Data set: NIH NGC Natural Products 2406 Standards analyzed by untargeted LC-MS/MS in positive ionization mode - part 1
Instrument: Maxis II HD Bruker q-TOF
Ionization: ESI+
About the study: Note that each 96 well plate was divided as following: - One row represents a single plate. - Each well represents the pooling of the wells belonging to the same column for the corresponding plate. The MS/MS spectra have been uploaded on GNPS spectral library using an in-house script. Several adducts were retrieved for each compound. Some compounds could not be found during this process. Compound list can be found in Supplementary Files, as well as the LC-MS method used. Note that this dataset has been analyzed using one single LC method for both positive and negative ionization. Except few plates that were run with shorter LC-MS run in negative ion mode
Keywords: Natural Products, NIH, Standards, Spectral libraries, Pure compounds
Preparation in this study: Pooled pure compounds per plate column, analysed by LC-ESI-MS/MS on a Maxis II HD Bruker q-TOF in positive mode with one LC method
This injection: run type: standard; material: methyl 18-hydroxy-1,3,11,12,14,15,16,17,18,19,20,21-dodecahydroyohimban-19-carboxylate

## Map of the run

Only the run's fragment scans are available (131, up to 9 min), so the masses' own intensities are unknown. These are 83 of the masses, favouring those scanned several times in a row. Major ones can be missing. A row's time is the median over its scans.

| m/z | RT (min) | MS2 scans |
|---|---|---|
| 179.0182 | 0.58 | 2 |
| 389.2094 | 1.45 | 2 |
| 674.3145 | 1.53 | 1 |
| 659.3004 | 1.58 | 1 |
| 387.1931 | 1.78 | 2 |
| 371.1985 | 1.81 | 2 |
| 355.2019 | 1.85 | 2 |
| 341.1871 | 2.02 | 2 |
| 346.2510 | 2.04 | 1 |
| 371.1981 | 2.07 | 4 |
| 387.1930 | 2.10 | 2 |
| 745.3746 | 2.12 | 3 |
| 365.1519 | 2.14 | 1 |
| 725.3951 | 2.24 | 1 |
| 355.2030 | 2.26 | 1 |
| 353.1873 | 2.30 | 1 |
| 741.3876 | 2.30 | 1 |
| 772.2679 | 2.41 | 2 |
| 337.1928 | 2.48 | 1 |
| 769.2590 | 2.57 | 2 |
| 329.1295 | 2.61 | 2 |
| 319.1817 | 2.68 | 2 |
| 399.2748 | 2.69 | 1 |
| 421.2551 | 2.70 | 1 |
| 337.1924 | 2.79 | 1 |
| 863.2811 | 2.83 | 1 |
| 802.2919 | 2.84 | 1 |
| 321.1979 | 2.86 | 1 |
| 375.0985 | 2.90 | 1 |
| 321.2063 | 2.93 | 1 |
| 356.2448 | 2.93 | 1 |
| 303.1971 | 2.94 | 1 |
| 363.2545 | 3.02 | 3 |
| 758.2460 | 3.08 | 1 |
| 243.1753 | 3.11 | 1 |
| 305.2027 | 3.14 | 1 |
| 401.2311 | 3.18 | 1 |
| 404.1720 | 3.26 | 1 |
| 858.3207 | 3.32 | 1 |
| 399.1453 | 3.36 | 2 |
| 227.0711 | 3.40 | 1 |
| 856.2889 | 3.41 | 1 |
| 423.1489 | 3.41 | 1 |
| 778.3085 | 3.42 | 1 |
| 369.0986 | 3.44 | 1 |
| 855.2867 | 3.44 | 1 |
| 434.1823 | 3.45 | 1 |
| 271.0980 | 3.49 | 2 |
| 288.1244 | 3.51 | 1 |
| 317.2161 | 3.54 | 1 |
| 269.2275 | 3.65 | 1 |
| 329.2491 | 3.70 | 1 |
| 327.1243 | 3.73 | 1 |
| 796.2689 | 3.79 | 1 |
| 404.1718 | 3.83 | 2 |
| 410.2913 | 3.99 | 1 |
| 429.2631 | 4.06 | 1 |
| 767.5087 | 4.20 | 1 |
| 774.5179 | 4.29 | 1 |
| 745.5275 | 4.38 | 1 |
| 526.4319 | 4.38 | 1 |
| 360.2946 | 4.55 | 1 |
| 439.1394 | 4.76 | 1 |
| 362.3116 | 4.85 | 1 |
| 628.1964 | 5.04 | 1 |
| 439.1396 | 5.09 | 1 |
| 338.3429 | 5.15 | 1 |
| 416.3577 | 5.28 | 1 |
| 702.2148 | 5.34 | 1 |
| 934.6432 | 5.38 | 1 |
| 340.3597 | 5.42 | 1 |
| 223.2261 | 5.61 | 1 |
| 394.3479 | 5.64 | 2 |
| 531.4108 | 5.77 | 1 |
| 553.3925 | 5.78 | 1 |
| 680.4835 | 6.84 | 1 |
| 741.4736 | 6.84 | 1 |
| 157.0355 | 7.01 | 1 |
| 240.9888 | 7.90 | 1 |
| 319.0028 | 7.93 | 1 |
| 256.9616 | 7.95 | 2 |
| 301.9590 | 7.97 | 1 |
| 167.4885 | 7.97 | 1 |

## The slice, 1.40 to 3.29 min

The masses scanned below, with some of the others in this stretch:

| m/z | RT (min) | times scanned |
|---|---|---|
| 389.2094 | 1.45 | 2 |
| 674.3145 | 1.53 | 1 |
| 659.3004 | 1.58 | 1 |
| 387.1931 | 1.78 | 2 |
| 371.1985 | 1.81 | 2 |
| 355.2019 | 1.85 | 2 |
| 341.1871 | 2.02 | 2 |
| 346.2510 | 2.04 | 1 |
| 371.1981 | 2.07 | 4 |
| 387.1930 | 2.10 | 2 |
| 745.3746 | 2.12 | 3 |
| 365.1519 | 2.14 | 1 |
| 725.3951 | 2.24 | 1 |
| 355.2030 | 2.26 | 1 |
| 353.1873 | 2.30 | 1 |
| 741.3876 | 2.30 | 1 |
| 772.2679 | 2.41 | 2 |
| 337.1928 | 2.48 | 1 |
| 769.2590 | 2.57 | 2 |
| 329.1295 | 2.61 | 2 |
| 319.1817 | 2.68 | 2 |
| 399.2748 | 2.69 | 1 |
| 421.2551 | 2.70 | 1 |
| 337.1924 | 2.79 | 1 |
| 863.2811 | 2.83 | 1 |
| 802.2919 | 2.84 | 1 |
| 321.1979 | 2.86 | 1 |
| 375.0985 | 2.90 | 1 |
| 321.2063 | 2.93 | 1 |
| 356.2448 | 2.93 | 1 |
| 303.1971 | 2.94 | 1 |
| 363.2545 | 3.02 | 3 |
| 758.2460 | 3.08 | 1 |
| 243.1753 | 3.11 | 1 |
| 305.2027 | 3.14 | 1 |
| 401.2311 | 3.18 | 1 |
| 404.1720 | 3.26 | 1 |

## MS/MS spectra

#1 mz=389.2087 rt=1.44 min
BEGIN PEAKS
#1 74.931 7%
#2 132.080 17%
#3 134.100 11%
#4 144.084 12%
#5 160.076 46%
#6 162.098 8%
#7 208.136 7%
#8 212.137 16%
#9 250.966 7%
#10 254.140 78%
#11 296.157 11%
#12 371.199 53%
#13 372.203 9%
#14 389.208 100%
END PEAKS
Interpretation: Tentative composition C21H29N2O5+.
Fragment ions: 389.208: C21H29N2O5+ precursor; 371.199: C21H27N2O4+ (loss of H2O); 254.140: C13H20NO4+ (loss of C8H9NO); 160.076: C10H10NO+; 132.080: C9H10N+

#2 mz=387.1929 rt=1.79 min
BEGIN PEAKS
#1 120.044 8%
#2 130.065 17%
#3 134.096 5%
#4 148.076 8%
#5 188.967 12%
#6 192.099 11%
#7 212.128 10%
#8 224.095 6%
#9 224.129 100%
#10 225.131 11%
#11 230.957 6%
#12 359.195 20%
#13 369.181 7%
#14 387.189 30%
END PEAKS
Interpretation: C21H27N2O5+; most likely C21H26N2O5 as [M+H]+. No structure assigned. A better scan would help confirm this.
Fragment ions: 387.189: C21H27N2O5+ precursor; 369.181: C21H25N2O4+ (loss of H2O); 359.195: C20H27N2O4+ (loss of CO); 224.129: C12H18NO3+ (loss of C9H9NO2); 212.128: C11H18NO3+ (loss of C10H9NO2); 148.076: C9H10NO+; 134.096: C9H12N+; 130.065: C9H8N+; 120.044: C7H6NO+

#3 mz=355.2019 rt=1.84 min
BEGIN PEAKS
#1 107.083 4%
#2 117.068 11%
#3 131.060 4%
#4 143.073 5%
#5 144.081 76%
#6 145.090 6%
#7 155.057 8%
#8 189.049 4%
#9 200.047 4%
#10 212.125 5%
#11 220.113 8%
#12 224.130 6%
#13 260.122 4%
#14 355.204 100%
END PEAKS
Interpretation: The ion is C21H27N2O3+.
Fragment ions: 355.204: C21H27N2O3+ precursor; 224.130: C12H18NO3+ (loss of C9H9N); 220.113: C16H14N+ (loss of C5H13NO3); 144.081: C10H10N+; 131.060: C8H7N2+; 117.068: C9H9+; 107.083: C3H11N2O2+

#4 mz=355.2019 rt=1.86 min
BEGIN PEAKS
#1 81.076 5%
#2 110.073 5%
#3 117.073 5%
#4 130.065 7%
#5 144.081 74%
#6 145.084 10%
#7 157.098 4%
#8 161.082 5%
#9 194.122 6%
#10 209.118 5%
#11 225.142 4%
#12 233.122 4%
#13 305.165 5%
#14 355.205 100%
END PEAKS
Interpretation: The ion is C21H27N2O3+.
Fragment ions: 355.205: C21H27N2O3+ precursor; 305.165: C20H21N2O+; 209.118: C12H17O3+ (loss of C9H10N2); 157.098: C7H13N2O2+ (loss of C14H14O); 144.081: C10H10N+; 130.065: C9H8N+

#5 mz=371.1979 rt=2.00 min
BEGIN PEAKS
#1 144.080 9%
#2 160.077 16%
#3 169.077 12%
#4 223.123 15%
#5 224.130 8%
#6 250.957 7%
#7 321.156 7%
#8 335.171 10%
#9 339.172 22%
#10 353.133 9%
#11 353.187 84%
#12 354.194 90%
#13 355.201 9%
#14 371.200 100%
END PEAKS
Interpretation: Tentative composition C21H27N2O4+.
Fragment ions: 371.200: C21H27N2O4+ precursor; 353.187: C21H25N2O3+ (loss of H2O); 339.172: C20H23N2O3+ (loss of CH4O); 224.130: C12H18NO3+ (loss of C9H9NO); 223.123: C15H15N2+ (loss of C6H12O4); 169.077: C11H9N2+; 160.077: C10H10NO+; 144.080: C10H10N+

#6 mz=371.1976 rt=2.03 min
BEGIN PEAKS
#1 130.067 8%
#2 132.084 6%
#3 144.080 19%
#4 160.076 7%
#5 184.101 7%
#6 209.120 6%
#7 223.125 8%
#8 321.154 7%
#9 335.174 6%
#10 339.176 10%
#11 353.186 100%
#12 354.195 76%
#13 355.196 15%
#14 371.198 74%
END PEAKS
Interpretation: C21H27N2O4+; most likely C21H26N2O4 as [M+H]+. No structure assigned.
Fragment ions: 371.198: C21H27N2O4+ precursor; 353.186: C21H25N2O3+ (loss of H2O); 335.174: C21H23N2O2+ (loss of 2 H2O); 223.125: C15H15N2+ (loss of C6H12O4); 160.076: C10H10NO+; 144.080: C10H10N+; 130.067: C9H8N+
Possible structures for C21H26N2O4 [M+H]+ (probability): Yohimbine beta-N-oxide, COC(=O)C1C(O)CCC2C[N+]3([O-])CCc4c([nH]c5ccccc45)C3CC21, p=0.25; not listed, p=0.75

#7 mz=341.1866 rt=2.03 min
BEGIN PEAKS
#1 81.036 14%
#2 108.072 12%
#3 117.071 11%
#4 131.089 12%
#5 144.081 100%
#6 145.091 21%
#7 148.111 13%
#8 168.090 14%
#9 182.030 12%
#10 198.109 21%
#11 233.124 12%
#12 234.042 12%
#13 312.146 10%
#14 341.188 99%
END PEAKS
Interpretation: [M+H]+ of C20H24N2O3; a weak lead is Yohimbic Acid, O=C(O)C1C(O)CCC2CN3CCc4c([nH]c5ccccc45)C3CC21 or something close to it.
Fragment ions: 341.188: C20H25N2O3+ precursor; 148.111: C10H14N+ (loss of C10H11NO3); 144.081: C10H10N+ (loss of C10H15NO3); 117.071: C9H9+
Possible structures for C20H24N2O3 [M+H]+ (probability): Yohimbic Acid, O=C(O)C1C(O)CCC2CN3CCc4c([nH]c5ccccc45)C3CC21, p=0.34; not listed, p=0.66

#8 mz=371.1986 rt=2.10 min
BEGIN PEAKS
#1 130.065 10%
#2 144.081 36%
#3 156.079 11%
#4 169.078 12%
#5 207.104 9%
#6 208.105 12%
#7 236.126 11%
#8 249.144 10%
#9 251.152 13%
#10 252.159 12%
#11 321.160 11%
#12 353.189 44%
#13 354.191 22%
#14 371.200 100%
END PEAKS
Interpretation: Tentative composition C21H27N2O4+.
Fragment ions: 371.200: C21H27N2O4+ precursor; 353.189: C21H25N2O3+ (loss of H2O); 321.160: C20H21N2O2+; 252.159: C14H22NO3+ (loss of C7H5NO); 236.126: C13H18NO3+ (loss of C8H9NO); 169.078: C11H9N2+; 156.079: C11H10N+; 144.081: C10H10N+; 130.065: C9H8N+

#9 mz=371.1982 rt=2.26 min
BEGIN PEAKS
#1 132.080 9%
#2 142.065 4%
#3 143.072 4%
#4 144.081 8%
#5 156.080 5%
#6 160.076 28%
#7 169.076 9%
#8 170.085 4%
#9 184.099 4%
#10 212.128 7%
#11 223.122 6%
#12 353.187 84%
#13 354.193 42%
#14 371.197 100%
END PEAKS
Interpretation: C21H27N2O4+; most likely C21H26N2O4 as [M+H]+. No structure assigned. Likely class: Yohimbine alkaloids.
Fragment ions: 371.197: C21H27N2O4+ precursor; 353.187: C21H25N2O3+ (loss of H2O); 223.122: C15H15N2+ (loss of C6H12O4); 212.128: C11H18NO3+ (loss of C10H9NO); 169.076: C11H9N2+; 160.076: C10H10NO+; 156.080: C11H10N+; 144.081: C10H10N+; 143.072: C7H11O3+; 142.065: C10H8N+; 132.080: C9H10N+
Possible structures for C21H26N2O4 [M+H]+ (probability): COC(=O)C1C(O)CCC2CN3CCC4(O)C(=Nc5ccccc54)C3CC21, p=0.27; COC(=O)C1C(O)CCC2CN3CCc4c(n(O)c5ccccc45)C3CC21, p=0.09; Yohimbine beta-N-oxide, COC(=O)C1C(O)CCC2C[N+]3([O-])CCc4c([nH]c5ccccc45)C3CC21, p=0.04; not listed, p=0.60

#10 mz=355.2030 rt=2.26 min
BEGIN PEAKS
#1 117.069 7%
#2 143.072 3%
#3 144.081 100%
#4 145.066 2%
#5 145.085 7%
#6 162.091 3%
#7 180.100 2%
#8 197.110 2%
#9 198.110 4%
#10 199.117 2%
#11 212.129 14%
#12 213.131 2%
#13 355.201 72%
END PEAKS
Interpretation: The ion is C21H27N2O3+.
Fragment ions: 355.201: C21H27N2O3+ precursor; 212.129: C11H18NO3+ (loss of C10H9N); 144.081: C10H10N+; 117.069: C9H9+

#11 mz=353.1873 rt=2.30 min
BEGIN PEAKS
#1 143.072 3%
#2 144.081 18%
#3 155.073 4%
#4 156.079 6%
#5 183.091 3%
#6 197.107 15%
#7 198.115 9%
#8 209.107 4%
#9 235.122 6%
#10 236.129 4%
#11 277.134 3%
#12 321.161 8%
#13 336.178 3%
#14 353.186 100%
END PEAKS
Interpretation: Tentative composition C21H25N2O3+.
Fragment ions: 353.186: C21H25N2O3+ precursor; 321.161: C20H21N2O2+ (loss of CH4O); 277.134: C18H17N2O+ (loss of C3H8O2); 236.129: C13H18NO3+ (loss of C8H7N); 235.122: C16H15N2+ (loss of C5H10O3); 209.107: C14H13N2+ (loss of C7H12O3); 197.107: C13H13N2+ (loss of C8H12O3); 183.091: C12H11N2+ (loss of C9H14O3); 144.081: C10H10N+; 143.072: C7H11O3+
Possible structures for C21H24N2O3 [M+H]+ (probability): CC=C1CN2CCc3c([nH]c4ccccc34)C2CC1C(=COC)C(=O)O, p=0.09; 3-oxo-coronaridine, CCC1CC2CC3(C(=O)OC)c4[nH]c5ccccc5c4CCN(C2=O)C13, p=0.08; COC(=O)C1=CN2CCc3c([nH]c4ccccc34)C2C2C1CC(O)C2C, p=0.05; not listed, p=0.78

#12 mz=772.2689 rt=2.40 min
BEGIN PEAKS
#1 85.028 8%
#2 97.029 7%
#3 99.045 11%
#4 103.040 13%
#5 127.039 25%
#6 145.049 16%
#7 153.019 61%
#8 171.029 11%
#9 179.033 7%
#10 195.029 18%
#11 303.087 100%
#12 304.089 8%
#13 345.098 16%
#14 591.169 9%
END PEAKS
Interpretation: [M+NH4]+ of C34H42O19; a weak lead is Brutieridin, COc1ccc(C2CC(=O)c3c(O)cc(OC4OC(COC(=O)CC(C)(O)CC(=O)O)C(O)C(O)C4OC4OC(C)C(O)C(O)C4O)cc3O2)cc1O or something close to it.
Fragment ions: 591.169: C28H31O14+ (loss of C6H15NO5); 345.098: C18H17O7+; 303.087: C16H15O6+; 195.029: C9H7O5+; 179.033: C9H7O4+; 171.029: C7H7O5+; 153.019: C7H5O4+; 145.049: C6H9O4+; 127.039: C6H7O3+; 103.040: C4H7O3+; 99.045: C5H7O2+; 97.029: C5H5O2+; 85.028: C4H5O2+
Possible structures for C34H42O19 [M+NH4]+ (probability): Brutieridin, COc1ccc(C2CC(=O)c3c(O)cc(OC4OC(COC(=O)CC(C)(O)CC(=O)O)C(O)C(O)C4OC4OC(C)C(O)C(O)C4O)cc3O2)cc1O, p=0.40; COc1cc(C2CC(=O)c3c(O)cc(OC4OC(COC(=O)CC(C)(O)CC(=O)O)C(O)C(O)C4OC4OC(C)C(O)C(O)C4O)cc3O2)ccc1O, p=0.35; not listed, p=0.25

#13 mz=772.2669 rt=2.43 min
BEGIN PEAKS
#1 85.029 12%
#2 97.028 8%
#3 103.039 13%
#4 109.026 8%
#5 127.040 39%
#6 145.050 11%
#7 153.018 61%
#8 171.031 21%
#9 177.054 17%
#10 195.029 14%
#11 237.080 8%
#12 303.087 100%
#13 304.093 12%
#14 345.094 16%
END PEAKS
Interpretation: The ion is C34H46NO19+.
Fragment ions: 303.087: C16H15O6+; 195.029: C9H7O5+; 177.054: C10H9O3+; 153.018: C7H5O4+; 145.050: C6H9O4+; 127.040: C6H7O3+; 103.039: C4H7O3+; 97.028: C5H5O2+; 85.029: C4H5O2+

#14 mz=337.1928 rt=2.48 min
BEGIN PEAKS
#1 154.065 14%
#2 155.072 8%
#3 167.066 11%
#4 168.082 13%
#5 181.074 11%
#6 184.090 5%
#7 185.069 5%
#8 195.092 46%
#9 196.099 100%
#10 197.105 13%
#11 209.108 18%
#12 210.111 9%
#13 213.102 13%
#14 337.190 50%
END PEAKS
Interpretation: The ion is C21H25N2O2+.
Fragment ions: 337.190: C21H25N2O2+ precursor; 213.102: C13H13N2O+ (loss of C8H12O); 209.108: C14H13N2+ (loss of C7H12O2); 195.092: C13H11N2+ (loss of C8H14O2); 185.069: C11H9N2O+ (loss of C10H16O); 181.074: C12H9N2+ (loss of C9H16O2); 168.082: C12H10N+ (loss of C9H15NO2); 154.065: C11H8N+ (loss of C10H17NO2)

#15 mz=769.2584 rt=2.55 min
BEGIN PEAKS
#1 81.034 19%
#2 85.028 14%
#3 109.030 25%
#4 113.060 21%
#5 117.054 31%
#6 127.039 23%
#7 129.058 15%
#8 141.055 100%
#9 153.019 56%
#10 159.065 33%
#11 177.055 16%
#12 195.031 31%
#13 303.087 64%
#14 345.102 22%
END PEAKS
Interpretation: C35H45O19+; most likely C35H44O19 as [M+H]+. No structure assigned.
Fragment ions: 345.102: C11H21O12+; 303.087: C16H15O6+; 195.031: C9H7O5+; 177.055: C10H9O3+; 159.065: C7H11O4+; 153.019: C7H5O4+; 141.055: C7H9O3+; 127.039: C6H7O3+; 117.054: C5H9O3+; 113.060: C6H9O2+; 109.030: C6H5O2+; 85.028: C4H5O2+; 81.034: C5H5O+

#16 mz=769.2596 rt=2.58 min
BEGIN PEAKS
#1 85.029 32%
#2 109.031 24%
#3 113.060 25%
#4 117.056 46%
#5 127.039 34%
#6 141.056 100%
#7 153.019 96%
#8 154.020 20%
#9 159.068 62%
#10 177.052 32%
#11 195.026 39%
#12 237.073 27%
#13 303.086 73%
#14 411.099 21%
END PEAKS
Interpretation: C35H45O19+; most likely C35H44O19 as [M+H]+. No structure assigned.
Fragment ions: 303.086: C16H15O6+; 153.019: C7H5O4+; 141.056: C7H9O3+; 127.039: C6H7O3+; 117.056: C5H9O3+; 113.060: C6H9O2+; 85.029: C4H5O2+

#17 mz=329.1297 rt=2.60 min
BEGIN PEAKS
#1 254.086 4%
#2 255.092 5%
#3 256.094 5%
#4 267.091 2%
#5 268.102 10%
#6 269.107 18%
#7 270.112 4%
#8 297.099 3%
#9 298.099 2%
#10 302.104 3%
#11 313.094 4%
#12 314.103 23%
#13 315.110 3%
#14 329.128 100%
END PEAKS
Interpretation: Reads as metal adduct ion.

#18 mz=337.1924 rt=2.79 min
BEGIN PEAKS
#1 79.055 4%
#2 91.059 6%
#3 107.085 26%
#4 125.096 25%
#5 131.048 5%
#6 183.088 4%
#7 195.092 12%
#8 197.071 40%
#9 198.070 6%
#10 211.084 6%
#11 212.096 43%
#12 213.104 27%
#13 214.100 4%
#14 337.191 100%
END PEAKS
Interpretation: Tentative composition C21H25N2O2+.
Fragment ions: 337.191: C21H25N2O2+ precursor; 213.104: C13H13N2O+ (loss of C8H12O); 197.071: C12H9N2O+ (loss of C9H16O); 195.092: C13H11N2+ (loss of C8H14O2); 131.048: C9H7O+; 125.096: C8H13O+; 107.085: C8H11+; 79.055: C6H7+

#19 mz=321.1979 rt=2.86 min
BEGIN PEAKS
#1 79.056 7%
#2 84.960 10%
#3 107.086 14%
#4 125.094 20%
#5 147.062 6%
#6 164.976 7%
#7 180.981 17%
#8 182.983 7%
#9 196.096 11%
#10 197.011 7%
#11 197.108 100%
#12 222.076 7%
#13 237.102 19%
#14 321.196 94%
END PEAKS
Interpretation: Tentative composition C21H25N2O+.
Fragment ions: 321.196: C21H25N2O+ precursor; 237.102: C15H13N2O+ (loss of C6H12); 197.108: C13H13N2+ (loss of C8H12O); 125.094: C8H13O+ (loss of C13H12N2); 107.086: C8H11+; 79.056: C6H7+

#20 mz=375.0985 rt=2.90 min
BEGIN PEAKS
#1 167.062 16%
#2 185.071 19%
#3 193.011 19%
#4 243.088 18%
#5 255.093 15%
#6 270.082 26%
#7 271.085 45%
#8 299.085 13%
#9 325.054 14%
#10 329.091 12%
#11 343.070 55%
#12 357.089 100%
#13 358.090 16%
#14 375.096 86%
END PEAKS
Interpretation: Tentative composition C21H15N2O5+.
Fragment ions: 375.096: C21H15N2O5+ precursor; 357.089: C21H13N2O4+ (loss of H2O); 343.070: C20H11N2O4+ (loss of CH4O); 329.091: C20H13N2O3+ (loss of CH2O2); 299.085: C19H11N2O2+ (loss of C2H4O3); 271.085: C18H11N2O+ (loss of C3H4O4); 255.093: C18H11N2+ (loss of C3H4O5); 193.011: C9H5O5+ (loss of C12H10N2); 185.071: C11H9N2O+ (loss of C10H6O4); 167.062: C11H7N2+
Possible structures for C21H14N2O5 [M+H]+ (probability): N=c1ccc2c(-c3ccc(C(=O)O)cc3C(=O)O)c3ccc(N)cc3oc-2c1, p=0.16; 2-(3-amino-6-iminoxanthen-9-yl)terephthalic acid, N=c1ccc2c(-c3cc(C(=O)O)ccc3C(=O)O)c3ccc(N)cc3oc-2c1, p=0.06; not listed, p=0.78

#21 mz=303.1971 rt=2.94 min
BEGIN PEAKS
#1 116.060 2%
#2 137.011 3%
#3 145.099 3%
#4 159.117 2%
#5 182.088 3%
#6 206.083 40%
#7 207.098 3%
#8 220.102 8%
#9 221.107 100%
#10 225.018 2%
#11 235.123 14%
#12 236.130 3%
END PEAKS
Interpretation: Tentative composition C19H27O3+. This ion alone may not settle the call. Much of the strong signal is not assigned to this ion.

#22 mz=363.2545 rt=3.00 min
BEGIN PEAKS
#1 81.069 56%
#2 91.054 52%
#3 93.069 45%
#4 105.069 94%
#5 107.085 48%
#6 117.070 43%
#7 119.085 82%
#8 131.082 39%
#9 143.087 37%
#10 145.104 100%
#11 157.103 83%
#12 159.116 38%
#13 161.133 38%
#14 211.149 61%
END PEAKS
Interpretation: Tentative composition C22H35O4+.
Fragment ions: 161.133: C12H17+; 159.116: C12H15+; 157.103: C12H13+; 143.087: C11H11+; 119.085: C9H11+; 117.070: C9H9+; 107.085: C8H11+; 105.069: C8H9+; 93.069: C7H9+; 91.054: C7H7+; 81.069: C6H9+

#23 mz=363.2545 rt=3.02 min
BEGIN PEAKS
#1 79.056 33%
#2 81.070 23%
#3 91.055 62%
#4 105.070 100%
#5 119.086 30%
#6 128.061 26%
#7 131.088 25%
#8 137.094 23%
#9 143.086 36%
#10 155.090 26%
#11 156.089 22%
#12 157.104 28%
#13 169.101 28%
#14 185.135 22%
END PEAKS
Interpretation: The ion is C22H35O4+.
Fragment ions: 185.135: C14H17+ (loss of C8H18O4); 169.101: C13H13+; 143.086: C11H11+; 119.086: C9H11+; 105.070: C8H9+; 91.055: C7H7+; 81.070: C6H9+; 79.056: C6H7+
Possible structures for C22H34O4 [M+H]+ (probability): asperdiol acetate, C=C(C)C1CCC(C)=CCCC2(C)OC2CCC(COC(C)=O)=CC1O, p=0.14; not listed, p=0.86

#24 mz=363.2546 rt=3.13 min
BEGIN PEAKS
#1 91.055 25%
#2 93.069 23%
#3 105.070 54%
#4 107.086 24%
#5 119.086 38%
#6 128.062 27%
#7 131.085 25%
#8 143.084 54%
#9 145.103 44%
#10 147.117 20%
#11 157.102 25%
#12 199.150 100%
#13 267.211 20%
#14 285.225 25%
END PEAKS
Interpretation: The ion is C22H35O4+. Likely class: Prenol lipids.
Fragment ions: 285.225: C20H29O+ (loss of C2H6O3); 267.211: C20H27+; 199.150: C15H19+ (loss of C7H16O4); 157.102: C12H13+; 147.117: C11H15+; 145.103: C11H13+; 143.084: C11H11+; 131.085: C10H11+; 119.086: C9H11+; 107.086: C8H11+; 105.070: C8H9+; 93.069: C7H9+; 91.055: C7H7+

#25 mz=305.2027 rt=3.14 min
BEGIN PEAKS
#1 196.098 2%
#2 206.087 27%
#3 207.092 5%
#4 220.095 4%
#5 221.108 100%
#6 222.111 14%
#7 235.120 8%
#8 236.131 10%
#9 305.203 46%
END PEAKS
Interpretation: The ion is C21H25N2+.
Fragment ions: 305.203: C21H25N2+ precursor; 221.108: C15H13N2+ (loss of C6H12)

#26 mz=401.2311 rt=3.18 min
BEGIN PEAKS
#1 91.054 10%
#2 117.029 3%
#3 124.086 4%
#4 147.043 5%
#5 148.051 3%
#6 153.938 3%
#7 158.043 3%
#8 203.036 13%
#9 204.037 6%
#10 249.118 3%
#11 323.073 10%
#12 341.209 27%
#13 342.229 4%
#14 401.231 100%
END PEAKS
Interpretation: Tentative composition C22H34NaO5+.
Fragment ions: 401.231: C22H34NaO5+ precursor; 341.209: C20H30NaO3+ (loss of C2H4O2); 91.054: C7H7+

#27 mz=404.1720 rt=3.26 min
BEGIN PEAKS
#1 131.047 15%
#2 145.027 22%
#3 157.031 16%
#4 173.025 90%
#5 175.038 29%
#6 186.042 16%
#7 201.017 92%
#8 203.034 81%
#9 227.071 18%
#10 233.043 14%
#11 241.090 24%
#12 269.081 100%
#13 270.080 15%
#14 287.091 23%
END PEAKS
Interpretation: The ion is C21H26NO7+. Likely class: Coumarins and derivatives.
Fragment ions: 287.091: C16H15O5+ (loss of C5H11NO2); 269.081: C16H13O4+ (loss of C5H13NO3); 233.043: C12H9O5+ (loss of C9H17NO2); 227.071: C14H11O3+ (loss of C7H15NO4); 203.034: C11H7O4+; 186.042: C7H8NO5+; 175.038: C10H7O3+; 145.027: C9H5O2+

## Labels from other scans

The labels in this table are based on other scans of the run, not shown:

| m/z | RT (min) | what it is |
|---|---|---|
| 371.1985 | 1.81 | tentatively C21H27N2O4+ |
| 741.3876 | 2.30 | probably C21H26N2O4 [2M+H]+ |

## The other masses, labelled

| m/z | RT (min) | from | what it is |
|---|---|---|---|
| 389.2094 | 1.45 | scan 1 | tentatively C21H29N2O5+ |
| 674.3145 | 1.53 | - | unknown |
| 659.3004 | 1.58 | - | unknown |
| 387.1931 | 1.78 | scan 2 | probably C21H26N2O5 [M+H]+ |
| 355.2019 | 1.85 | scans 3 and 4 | C21H27N2O3+ |
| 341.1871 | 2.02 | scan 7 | tentatively Yohimbic Acid or an isomer, C20H24N2O3 [M+H]+ |
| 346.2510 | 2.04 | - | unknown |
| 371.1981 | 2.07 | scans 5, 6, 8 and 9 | probably C21H26N2O4 [M+H]+ |
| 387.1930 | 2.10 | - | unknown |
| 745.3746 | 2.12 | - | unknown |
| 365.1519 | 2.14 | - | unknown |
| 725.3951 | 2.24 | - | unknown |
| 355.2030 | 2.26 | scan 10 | C21H27N2O3+ |
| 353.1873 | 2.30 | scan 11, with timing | probably [M+H-H2O]+ of the molecule that gives 741.3876 (C21H26N2O4) |
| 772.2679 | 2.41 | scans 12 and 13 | tentatively Brutieridin or an isomer, C34H42O19 [M+NH4]+ |
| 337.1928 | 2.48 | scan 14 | C21H25N2O2+ |
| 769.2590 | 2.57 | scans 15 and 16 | probably C35H44O19 [M+H]+ |
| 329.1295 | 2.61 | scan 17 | probably a metal adduct ion |
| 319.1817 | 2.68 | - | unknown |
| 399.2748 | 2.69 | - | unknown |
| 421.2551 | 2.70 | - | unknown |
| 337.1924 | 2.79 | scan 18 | tentatively C21H25N2O2+ |
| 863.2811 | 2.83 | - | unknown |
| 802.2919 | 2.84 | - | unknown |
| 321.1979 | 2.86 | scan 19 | tentatively C21H25N2O+ |
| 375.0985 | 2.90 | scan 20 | tentatively C21H15N2O5+ |
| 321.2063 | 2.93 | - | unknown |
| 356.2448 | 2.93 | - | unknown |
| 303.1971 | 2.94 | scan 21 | tentatively C19H27O3+ (the spectrum may be mixed) |
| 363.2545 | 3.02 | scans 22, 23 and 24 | tentatively C22H35O4+ |
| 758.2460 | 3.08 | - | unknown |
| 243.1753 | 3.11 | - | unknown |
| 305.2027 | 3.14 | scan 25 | C21H25N2+ |
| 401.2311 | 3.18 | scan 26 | tentatively C22H34NaO5+ |
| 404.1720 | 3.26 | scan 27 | C21H26NO7+ |

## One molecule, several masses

- At 2.30 min, 2 masses probably come from one molecule, C21H26N2O4: 741.3876 [2M+H]+ and 353.1873 [M+H-H2O]+.